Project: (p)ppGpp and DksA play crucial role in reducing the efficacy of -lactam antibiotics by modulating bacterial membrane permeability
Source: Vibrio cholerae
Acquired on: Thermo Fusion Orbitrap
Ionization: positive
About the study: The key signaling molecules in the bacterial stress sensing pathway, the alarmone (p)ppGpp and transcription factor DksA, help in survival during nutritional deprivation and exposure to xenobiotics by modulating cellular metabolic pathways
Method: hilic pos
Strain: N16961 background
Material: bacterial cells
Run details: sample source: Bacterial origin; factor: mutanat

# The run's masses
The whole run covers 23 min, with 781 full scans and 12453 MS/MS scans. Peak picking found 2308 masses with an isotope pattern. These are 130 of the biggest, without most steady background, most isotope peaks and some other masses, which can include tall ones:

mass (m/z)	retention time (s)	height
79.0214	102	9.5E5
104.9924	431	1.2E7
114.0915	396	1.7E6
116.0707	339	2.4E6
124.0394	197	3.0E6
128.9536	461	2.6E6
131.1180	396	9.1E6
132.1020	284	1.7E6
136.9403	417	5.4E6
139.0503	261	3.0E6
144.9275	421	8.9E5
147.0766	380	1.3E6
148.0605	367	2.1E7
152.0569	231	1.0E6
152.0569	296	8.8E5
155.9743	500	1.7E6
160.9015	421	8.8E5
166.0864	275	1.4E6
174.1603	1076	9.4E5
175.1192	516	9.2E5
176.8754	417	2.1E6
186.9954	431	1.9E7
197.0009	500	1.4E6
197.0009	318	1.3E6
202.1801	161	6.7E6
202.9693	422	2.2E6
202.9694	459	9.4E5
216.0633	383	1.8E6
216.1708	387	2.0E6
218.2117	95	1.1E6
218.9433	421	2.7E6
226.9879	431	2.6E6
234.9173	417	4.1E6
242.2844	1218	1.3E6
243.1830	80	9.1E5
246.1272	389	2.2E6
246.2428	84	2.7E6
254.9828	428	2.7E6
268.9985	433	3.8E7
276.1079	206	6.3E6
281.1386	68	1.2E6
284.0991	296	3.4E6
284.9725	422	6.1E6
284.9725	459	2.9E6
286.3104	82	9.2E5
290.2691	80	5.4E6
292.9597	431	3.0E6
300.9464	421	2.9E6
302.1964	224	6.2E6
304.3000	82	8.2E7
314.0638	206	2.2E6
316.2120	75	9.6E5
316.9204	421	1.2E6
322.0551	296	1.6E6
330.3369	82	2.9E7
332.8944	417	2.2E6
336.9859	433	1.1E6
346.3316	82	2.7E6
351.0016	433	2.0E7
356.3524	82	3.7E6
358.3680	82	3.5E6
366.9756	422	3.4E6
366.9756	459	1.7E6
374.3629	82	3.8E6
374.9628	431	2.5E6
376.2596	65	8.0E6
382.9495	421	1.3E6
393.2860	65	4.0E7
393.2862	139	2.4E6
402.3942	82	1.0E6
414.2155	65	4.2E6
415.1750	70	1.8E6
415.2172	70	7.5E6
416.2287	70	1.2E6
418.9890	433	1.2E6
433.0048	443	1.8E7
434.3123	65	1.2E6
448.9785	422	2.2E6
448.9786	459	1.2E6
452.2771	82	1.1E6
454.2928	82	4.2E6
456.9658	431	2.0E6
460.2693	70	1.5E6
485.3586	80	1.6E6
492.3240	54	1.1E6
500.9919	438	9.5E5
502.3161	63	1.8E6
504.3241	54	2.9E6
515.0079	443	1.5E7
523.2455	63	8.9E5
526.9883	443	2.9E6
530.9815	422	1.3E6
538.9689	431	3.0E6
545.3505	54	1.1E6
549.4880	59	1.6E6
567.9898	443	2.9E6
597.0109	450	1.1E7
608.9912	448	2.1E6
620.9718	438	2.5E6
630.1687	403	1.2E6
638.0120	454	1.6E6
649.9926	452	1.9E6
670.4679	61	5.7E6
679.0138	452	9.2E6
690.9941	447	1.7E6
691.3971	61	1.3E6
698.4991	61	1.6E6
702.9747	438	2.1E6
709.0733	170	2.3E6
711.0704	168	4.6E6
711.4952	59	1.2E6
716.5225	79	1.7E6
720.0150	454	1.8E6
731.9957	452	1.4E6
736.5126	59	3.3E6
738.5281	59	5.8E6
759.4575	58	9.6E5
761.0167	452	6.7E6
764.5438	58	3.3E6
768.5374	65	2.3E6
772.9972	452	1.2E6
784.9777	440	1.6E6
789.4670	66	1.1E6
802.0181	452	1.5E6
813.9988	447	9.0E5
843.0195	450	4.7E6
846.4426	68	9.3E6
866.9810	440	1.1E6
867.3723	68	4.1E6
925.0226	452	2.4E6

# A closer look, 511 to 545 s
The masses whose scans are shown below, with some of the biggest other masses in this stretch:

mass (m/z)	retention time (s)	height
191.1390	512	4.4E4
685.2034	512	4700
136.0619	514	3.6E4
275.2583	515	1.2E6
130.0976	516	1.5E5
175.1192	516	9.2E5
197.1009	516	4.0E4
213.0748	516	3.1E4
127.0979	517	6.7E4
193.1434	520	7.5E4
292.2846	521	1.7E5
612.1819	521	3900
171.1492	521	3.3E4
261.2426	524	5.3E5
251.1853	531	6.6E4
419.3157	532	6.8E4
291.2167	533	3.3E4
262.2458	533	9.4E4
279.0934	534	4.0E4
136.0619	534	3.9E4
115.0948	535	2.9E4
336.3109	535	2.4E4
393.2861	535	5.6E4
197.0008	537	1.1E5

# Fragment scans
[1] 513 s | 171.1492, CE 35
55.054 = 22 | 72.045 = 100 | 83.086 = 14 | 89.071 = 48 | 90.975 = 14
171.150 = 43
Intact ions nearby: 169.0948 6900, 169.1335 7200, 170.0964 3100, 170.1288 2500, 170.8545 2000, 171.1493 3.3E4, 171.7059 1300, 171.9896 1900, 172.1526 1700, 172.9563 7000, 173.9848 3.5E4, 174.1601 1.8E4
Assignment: Likely formula C9H18N2O ([M+H]+, ion C9H19N2O+).
Peak assignments: 55.054 = C4H7+ | 72.045 = C3H6NO+ (C6H13N lost) | 83.086 = C6H11+ (C3H8N2O lost) | 89.071 = C3H9N2O+ (C6H10 lost) | 171.150 = precursor
Structure candidates for C9H18N2O [M+H]+, most likely first: 3-Cyclohexyl-1,1-dimethylurea, CN(C)C(=O)NC1CCCCC1: 0.26 | other: 0.74

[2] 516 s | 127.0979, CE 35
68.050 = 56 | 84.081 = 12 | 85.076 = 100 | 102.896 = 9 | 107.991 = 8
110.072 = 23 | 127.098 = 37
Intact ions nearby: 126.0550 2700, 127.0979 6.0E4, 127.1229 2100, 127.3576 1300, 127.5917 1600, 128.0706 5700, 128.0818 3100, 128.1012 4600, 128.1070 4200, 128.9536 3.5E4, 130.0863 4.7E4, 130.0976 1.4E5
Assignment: Likely formula C5H10N4 ([M+H]+, ion C5H11N4+).
Peak assignments: 68.050 = C4H6N+ (CH5N3 lost) | 85.076 = C4H9N2+ (CH2N2 lost) | 110.072 = C5H8N3+ (NH3 lost) | 127.098 = precursor
Structure candidates for C5H10N4 [M+H]+, most likely first: 2-(3-cyanopropyl)guanidine, N#CCCCN=C(N)N: 0.32 | 5-methyl-4,5-dihydropyrimidine-2,6-diamine, CC1CN=C(N)N=C1N: 0.05 | 5,5-dimethyl-2H-1,2,4-triazin-3-amine, CC1(C)C=NNC(N)=N1: 0.04 | N=C(N)N1CCCC1=N (in silico): 0.03 | other: 0.56

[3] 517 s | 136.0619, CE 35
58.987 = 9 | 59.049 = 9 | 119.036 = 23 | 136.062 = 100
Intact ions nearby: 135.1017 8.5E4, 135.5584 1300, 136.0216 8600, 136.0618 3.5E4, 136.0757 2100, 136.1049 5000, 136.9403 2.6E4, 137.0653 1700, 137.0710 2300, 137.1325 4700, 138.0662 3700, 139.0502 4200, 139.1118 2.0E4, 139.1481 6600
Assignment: The ion is C5H6N5+.
Peak assignments: 119.036 = C5H3N4+ (NH3 lost) | 136.062 = precursor

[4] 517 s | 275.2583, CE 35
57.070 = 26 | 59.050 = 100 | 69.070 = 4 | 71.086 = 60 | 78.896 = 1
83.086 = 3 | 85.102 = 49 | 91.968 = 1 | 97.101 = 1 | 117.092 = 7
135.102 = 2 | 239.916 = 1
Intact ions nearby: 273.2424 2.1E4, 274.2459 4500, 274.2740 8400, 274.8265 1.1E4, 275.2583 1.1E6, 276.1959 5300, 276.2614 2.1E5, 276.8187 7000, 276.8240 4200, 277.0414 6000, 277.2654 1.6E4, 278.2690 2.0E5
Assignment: Likely formula C16H34O3 ([M+H]+, ion C16H35O3+).
Peak assignments: 57.070 = C4H9+ | 59.050 = C3H7O+ | 71.086 = C5H11+ | 85.102 = C6H13+ | 117.092 = C6H13O2+
Structure candidates for C16H34O3 [M+H]+, most likely first: 1-(1-decoxypropan-2-yloxy)propan-2-ol, CCCCCCCCCCOCC(C)OCC(C)O: 0.11 | CC(C)CCCC(C)CCOCC(C)OCC(C)O (in silico): 0.08 | other: 0.81

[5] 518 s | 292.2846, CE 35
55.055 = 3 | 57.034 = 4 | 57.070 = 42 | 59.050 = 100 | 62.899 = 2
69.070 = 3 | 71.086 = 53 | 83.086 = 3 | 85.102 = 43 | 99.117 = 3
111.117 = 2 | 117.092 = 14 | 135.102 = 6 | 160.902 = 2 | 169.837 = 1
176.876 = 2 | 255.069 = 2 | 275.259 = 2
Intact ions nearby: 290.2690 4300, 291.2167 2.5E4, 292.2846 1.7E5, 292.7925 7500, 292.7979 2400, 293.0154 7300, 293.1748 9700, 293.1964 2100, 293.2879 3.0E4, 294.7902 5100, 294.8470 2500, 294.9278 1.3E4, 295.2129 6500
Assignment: Likely formula C16H34O3 ([M+NH4]+, ion C16H38NO3+).
Peak assignments: 57.070 = C4H9+ | 59.050 = C3H7O+ | 71.086 = C5H11+ | 85.102 = C6H13+ | 117.092 = C6H13O2+ | 135.102 = C6H15O3+

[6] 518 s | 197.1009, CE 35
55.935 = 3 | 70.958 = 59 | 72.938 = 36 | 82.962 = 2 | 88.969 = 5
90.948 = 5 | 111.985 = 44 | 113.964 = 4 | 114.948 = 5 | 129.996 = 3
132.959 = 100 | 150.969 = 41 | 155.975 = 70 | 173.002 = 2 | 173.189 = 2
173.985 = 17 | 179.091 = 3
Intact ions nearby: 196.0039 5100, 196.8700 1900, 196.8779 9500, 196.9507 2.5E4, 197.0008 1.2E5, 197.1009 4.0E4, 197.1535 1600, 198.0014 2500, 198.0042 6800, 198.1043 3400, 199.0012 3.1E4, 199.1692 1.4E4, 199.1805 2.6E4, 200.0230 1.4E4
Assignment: The ion is C6H14N4NaO2+. Another ion of the same compound would help confirm this. Much of the strong signal is not assigned to this ion. The spectrum may be mixed.

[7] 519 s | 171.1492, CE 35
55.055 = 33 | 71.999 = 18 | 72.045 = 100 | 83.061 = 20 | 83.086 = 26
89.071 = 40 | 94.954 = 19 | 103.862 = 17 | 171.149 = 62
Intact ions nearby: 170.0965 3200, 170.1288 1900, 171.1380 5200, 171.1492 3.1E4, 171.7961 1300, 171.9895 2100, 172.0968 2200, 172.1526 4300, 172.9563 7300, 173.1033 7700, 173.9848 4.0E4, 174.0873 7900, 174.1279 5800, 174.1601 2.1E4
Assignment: Likely formula C9H18N2O ([M+H]+, ion C9H19N2O+).
Peak assignments: 55.055 = C4H7+ | 72.045 = C3H6NO+ (C6H13N lost) | 83.061 = C4H7N2+ (C5H12O lost) | 83.086 = C6H11+ (C3H8N2O lost) | 89.071 = C3H9N2O+ (C6H10 lost) | 171.149 = precursor
Structure candidates for C9H18N2O [M+H]+, most likely first: 3-Cyclohexyl-1,1-dimethylurea, CN(C)C(=O)NC1CCCCC1: 0.25 | other: 0.75

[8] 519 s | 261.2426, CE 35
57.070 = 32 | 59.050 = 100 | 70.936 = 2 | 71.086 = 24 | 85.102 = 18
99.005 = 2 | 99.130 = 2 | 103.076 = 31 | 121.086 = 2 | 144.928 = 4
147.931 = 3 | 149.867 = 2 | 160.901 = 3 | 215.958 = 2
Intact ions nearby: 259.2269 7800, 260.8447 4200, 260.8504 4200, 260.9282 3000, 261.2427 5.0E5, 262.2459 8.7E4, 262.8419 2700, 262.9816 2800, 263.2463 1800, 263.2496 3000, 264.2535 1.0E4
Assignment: Likely formula C15H32O3 ([M+H]+, ion C15H33O3+).
Peak assignments: 57.070 = C4H9+ | 59.050 = C3H7O+ | 71.086 = C5H11+ | 85.102 = C6H13+ | 103.076 = C5H11O2+
Structure candidates for C15H32O3 [M+H]+, most likely first: 1-[2-(2-methoxyethoxy)ethoxy]decane, CCCCCCCCCCOCCOCCOC: 0.45 | other: 0.55

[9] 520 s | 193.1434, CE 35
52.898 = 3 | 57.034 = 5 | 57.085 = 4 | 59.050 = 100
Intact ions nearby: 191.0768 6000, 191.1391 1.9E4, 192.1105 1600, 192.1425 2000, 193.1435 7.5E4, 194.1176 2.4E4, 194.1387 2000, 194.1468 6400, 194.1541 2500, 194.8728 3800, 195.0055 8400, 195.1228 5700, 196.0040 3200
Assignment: The ion is C9H21O4+.
Peak assignments: 57.034 = C3H5O+ | 59.050 = C3H7O+

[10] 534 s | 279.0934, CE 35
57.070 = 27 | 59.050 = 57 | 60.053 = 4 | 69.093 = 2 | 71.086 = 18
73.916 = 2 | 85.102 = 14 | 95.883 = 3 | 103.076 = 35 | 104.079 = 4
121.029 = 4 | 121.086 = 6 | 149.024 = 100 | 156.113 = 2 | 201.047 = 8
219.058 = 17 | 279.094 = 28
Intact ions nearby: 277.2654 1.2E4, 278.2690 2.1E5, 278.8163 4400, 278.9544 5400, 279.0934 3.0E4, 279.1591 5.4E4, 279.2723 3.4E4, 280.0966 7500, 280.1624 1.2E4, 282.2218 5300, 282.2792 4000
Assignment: Ion formula probably C18H16OP+. Much of the strong signal is not assigned to this ion. The spectrum may be mixed.

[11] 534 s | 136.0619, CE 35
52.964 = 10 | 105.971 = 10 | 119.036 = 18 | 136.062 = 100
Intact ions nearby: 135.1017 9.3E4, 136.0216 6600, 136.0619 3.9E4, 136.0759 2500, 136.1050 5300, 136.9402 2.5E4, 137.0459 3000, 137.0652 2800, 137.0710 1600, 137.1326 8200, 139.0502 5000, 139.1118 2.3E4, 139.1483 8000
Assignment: The ion is C5H6N5+.

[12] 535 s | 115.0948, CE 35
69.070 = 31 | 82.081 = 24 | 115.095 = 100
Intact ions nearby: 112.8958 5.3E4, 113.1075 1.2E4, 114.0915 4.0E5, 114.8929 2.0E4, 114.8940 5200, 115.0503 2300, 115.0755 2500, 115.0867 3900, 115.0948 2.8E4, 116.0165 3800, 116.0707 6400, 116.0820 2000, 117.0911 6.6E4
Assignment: The ion is C6H12NO+. The selected precursor is its M+1 isotope peak. The spectrum may be mixed.

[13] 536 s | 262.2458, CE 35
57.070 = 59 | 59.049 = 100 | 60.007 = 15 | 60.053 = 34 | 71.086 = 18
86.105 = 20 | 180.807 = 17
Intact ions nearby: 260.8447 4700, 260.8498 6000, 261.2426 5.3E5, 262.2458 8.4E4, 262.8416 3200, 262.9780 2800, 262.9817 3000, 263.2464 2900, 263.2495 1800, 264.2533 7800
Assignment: Likely formula C15H32O3 ([M+H]+, ion C15H33O3+). The selected precursor is its M+1 isotope peak.

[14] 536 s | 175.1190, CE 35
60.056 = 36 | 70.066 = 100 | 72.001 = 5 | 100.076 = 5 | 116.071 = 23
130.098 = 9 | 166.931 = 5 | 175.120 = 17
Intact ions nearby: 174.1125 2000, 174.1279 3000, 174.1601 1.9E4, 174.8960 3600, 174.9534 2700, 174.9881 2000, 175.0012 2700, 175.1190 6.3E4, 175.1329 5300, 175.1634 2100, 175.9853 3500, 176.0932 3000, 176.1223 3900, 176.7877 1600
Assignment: This mass peaks at the same time as that of scan 6, and together they fit one molecule, C6H14N4O2, as [M+Na]+ there and [M+H]+ here. Tentatively Arginine, NC(N)=NCCCC(N)C(=O)O (C6H14N4O2, [M+H]+). Class: Carboxylic acids and derivatives.
Peak assignments: 70.066 = C4H8N+ | 100.076 = C5H10NO+ (CH5N3O lost) | 116.071 = C5H10NO2+ (CH5N3 lost) | 130.098 = C5H12N3O+ (CH3NO lost) | 175.120 = precursor
Structure candidates for C6H14N4O2 [M+H]+, most likely first: Arginine, NC(N)=NCCCC(N)C(=O)O: 0.68 | other: 0.32

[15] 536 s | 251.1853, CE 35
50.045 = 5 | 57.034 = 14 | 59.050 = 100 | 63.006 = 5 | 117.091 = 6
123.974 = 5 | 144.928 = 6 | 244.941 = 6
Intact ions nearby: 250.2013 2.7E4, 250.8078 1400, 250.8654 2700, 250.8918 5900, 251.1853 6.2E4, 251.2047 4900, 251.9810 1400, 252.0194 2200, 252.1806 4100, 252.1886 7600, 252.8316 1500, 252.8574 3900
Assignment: [M+H]+ of C12H26O5; a weak lead is Tetrapropylene glycol, CC(O)COC(C)COC(C)COC(C)CO or something close to it.
Peak assignments: 57.034 = C3H5O+ | 59.050 = C3H7O+ | 117.091 = C6H13O2+
Structure candidates for C12H26O5 [M+H]+, most likely first: Tetrapropylene glycol, CC(O)COC(C)COC(C)COC(C)CO: 0.32 | CC(O)COCC(C)OC(C)COCC(C)O: 0.07 | 1-[2-[2-(2-hydroxypropoxy)propoxy]propoxy]propan-2-ol, CC(O)COCC(C)OCC(C)OCC(C)O: 0.06 | 3-[3-[3-(3-hydroxypropoxy)propoxy]propoxy]propan-1-ol, OCCCOCCCOCCCOCCCO: 0.04 | other: 0.51

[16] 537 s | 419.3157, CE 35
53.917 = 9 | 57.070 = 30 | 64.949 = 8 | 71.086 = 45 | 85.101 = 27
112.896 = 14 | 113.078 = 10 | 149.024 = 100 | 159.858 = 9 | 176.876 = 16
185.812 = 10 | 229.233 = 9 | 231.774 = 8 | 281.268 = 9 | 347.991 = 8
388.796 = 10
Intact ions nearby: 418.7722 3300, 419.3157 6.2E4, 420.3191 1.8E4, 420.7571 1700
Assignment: Likely formula C26H42O4 ([M+H]+, ion C26H43O4+). Class: Benzene and substituted derivatives. A better scan would help confirm this.
Peak assignments: 57.070 = C4H9+ | 71.086 = C5H11+ | 85.101 = C6H13+ | 149.024 = C8H5O3+

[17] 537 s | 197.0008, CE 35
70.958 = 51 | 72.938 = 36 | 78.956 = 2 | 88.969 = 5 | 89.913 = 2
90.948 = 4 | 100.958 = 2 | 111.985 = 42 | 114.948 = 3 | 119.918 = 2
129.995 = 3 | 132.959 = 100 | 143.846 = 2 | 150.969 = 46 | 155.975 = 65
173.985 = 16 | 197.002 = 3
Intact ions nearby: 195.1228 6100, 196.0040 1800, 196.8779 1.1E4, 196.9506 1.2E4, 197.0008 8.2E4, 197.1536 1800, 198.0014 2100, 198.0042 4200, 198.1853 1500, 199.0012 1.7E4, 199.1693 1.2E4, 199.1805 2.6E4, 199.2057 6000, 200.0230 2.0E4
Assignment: Reads as inorganic or metal-containing ion.

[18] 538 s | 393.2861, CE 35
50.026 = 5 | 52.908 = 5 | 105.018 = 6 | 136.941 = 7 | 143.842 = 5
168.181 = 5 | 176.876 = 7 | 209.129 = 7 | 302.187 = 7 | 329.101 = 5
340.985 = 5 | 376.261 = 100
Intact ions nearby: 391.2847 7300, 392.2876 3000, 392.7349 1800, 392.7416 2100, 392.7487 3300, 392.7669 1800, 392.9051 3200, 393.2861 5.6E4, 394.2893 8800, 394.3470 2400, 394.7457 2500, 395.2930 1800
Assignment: Ion formula probably C21H37N4O3+. A better scan would help confirm this.
Peak assignments: 209.129 = C11H17N2O2+ | 376.261 = C21H34N3O3+ (NH3 lost)

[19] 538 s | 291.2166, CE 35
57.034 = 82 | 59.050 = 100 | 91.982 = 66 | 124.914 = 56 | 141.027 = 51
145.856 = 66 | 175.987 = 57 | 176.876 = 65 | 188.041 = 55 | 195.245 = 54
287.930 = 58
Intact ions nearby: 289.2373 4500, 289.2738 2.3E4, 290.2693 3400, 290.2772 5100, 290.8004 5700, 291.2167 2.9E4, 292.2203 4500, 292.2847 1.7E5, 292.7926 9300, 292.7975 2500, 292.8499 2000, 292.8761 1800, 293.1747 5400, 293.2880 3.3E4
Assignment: Ion formula probably C15H31O5+. Much of the strong signal is not assigned to this ion.

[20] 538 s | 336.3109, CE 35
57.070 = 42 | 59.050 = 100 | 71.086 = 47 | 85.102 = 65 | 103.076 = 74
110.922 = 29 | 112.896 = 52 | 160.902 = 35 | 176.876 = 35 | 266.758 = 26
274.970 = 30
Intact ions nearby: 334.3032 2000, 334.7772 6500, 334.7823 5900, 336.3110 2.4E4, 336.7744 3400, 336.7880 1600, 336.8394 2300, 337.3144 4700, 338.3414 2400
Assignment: Ion formula probably C18H42NO4+. A better scan would help confirm this.
Peak assignments: 57.070 = C4H9+ | 59.050 = C3H7O+ | 71.086 = C5H11+ | 85.102 = C6H13+ | 103.076 = C5H11O2+
Structure candidates for C18H38O4 [M+NH4]+, most likely first: 1-[2-[2-(2-methoxyethoxy)ethoxy]ethoxy]undecane, CCCCCCCCCCCOCCOCCOCCOC: 0.26 | other: 0.74

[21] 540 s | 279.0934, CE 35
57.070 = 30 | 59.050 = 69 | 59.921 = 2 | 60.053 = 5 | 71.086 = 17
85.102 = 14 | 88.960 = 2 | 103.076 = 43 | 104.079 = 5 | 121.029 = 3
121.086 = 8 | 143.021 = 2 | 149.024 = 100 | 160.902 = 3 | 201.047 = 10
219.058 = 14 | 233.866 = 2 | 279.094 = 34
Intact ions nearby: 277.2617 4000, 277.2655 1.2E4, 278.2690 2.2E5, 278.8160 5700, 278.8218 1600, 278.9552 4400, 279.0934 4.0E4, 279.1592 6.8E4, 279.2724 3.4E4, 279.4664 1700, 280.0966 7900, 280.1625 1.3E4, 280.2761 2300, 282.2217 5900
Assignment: Ion formula probably C18H16OP+. The spectrum may be mixed.

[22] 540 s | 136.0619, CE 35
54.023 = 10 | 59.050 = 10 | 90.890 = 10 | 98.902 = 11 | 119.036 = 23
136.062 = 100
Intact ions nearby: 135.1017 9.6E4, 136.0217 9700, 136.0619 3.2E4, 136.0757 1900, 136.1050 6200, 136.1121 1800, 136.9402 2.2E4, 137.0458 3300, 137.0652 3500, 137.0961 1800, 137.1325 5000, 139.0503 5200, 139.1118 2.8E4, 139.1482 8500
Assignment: The ion is C5H6N5+.

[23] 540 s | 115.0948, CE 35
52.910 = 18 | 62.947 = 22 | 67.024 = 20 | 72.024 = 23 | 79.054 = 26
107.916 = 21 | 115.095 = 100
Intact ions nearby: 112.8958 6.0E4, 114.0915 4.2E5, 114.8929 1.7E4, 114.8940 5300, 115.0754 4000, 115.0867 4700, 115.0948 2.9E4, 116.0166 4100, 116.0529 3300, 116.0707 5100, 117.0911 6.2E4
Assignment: The ion is C6H12NO+. The selected precursor is its M+1 isotope peak. The spectrum may be mixed.

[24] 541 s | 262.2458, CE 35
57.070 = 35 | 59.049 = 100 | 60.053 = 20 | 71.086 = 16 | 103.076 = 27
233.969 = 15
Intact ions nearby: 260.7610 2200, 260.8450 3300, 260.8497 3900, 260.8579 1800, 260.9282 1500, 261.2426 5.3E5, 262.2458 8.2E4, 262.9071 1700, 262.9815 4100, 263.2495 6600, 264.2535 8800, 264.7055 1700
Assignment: Likely formula C15H32O3 ([M+H]+, ion C15H33O3+). The selected precursor is its M+1 isotope peak.

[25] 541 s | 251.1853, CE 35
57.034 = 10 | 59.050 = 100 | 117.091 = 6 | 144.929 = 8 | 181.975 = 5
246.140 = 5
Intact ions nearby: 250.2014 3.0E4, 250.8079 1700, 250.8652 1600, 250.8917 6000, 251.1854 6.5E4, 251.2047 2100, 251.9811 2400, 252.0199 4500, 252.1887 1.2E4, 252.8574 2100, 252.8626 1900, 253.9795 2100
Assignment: [M+H]+ of C12H26O5; a weak lead is Tetrapropylene glycol, CC(O)COC(C)COC(C)COC(C)CO or something close to it.
Peak assignments: 57.034 = C3H5O+ | 59.050 = C3H7O+ | 117.091 = C6H13O2+
Structure candidates for C12H26O5 [M+H]+, most likely first: Tetrapropylene glycol, CC(O)COC(C)COC(C)COC(C)CO: 0.32 | CC(O)COCC(C)OC(C)COCC(C)O: 0.07 | 1-[2-[2-(2-hydroxypropoxy)propoxy]propoxy]propan-2-ol, CC(O)COCC(C)OCC(C)OCC(C)O: 0.06 | 3-[3-[3-(3-hydroxypropoxy)propoxy]propoxy]propan-1-ol, OCCCOCCCOCCCOCCCO: 0.04 | other: 0.51

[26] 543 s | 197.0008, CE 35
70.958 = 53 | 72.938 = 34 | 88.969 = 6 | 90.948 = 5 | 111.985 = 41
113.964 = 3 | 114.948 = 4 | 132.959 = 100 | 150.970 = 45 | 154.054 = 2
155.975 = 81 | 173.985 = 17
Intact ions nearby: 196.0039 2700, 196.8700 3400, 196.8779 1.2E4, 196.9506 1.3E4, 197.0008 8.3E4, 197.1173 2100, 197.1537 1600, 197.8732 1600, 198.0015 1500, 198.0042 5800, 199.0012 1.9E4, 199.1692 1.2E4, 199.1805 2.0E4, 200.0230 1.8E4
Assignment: Reads as inorganic or metal-containing ion.

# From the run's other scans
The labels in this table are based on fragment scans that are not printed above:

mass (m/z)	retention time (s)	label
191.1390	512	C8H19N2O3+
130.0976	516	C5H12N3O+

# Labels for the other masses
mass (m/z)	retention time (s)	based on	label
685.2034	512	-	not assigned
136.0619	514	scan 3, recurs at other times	C5H6N5+ (perhaps background, or a peak's tail)
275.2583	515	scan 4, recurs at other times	probably C16H34O3 [M+H]+ (perhaps background, or a peak's tail)
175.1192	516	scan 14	tentatively Arginine, C6H14N4O2 [M+H]+
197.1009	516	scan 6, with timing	probably [M+Na]+ of the molecule that gives 175.1192 (tentatively Arginine)
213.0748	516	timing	probably [M+K]+ of the molecule that gives 175.1192 (tentatively Arginine)
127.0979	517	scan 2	probably C5H10N4 [M+H]+
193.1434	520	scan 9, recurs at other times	C9H21O4+ (perhaps background, or a peak's tail)
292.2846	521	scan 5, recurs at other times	probably C16H34O3 [M+NH4]+ (perhaps background, or a peak's tail)
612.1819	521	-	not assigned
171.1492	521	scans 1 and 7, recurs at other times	probably C9H18N2O [M+H]+ (perhaps background, or a peak's tail)
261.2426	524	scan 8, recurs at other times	probably C15H32O3 [M+H]+ (perhaps background, or a peak's tail)
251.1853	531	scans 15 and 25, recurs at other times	tentatively Tetrapropylene glycol or an isomer, C12H26O5 [M+H]+, usually a lab contaminant (perhaps background, or a peak's tail)
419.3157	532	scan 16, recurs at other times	probably C26H42O4 [M+H]+ (perhaps background, or a peak's tail)
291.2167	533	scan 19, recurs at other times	tentatively C15H31O5+ (the spectrum may be mixed) (perhaps background, or a peak's tail)
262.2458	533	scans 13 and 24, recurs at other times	perhaps an isotope peak of C15H33O3+ (perhaps background, or a peak's tail)
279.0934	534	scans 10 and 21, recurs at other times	tentatively C18H16OP+ (the spectrum may be mixed) (perhaps background, or a peak's tail)
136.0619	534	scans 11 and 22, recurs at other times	probably C5H6N5+ (perhaps background, or a peak's tail)
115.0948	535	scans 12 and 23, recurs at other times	perhaps an isotope peak of C6H12NO+ (perhaps background, or a peak's tail)
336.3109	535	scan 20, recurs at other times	tentatively C18H42NO4+ (perhaps background, or a peak's tail)
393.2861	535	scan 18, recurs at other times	tentatively C21H37N4O3+ (perhaps background, or a peak's tail)
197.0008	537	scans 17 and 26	probably an inorganic or metal-containing ion

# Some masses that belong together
- At 516 s, 3 masses probably come from one molecule, tentatively Arginine (C6H14N4O2): 175.1192 [M+H]+, 197.1009 [M+Na]+ and 213.0748 [M+K]+.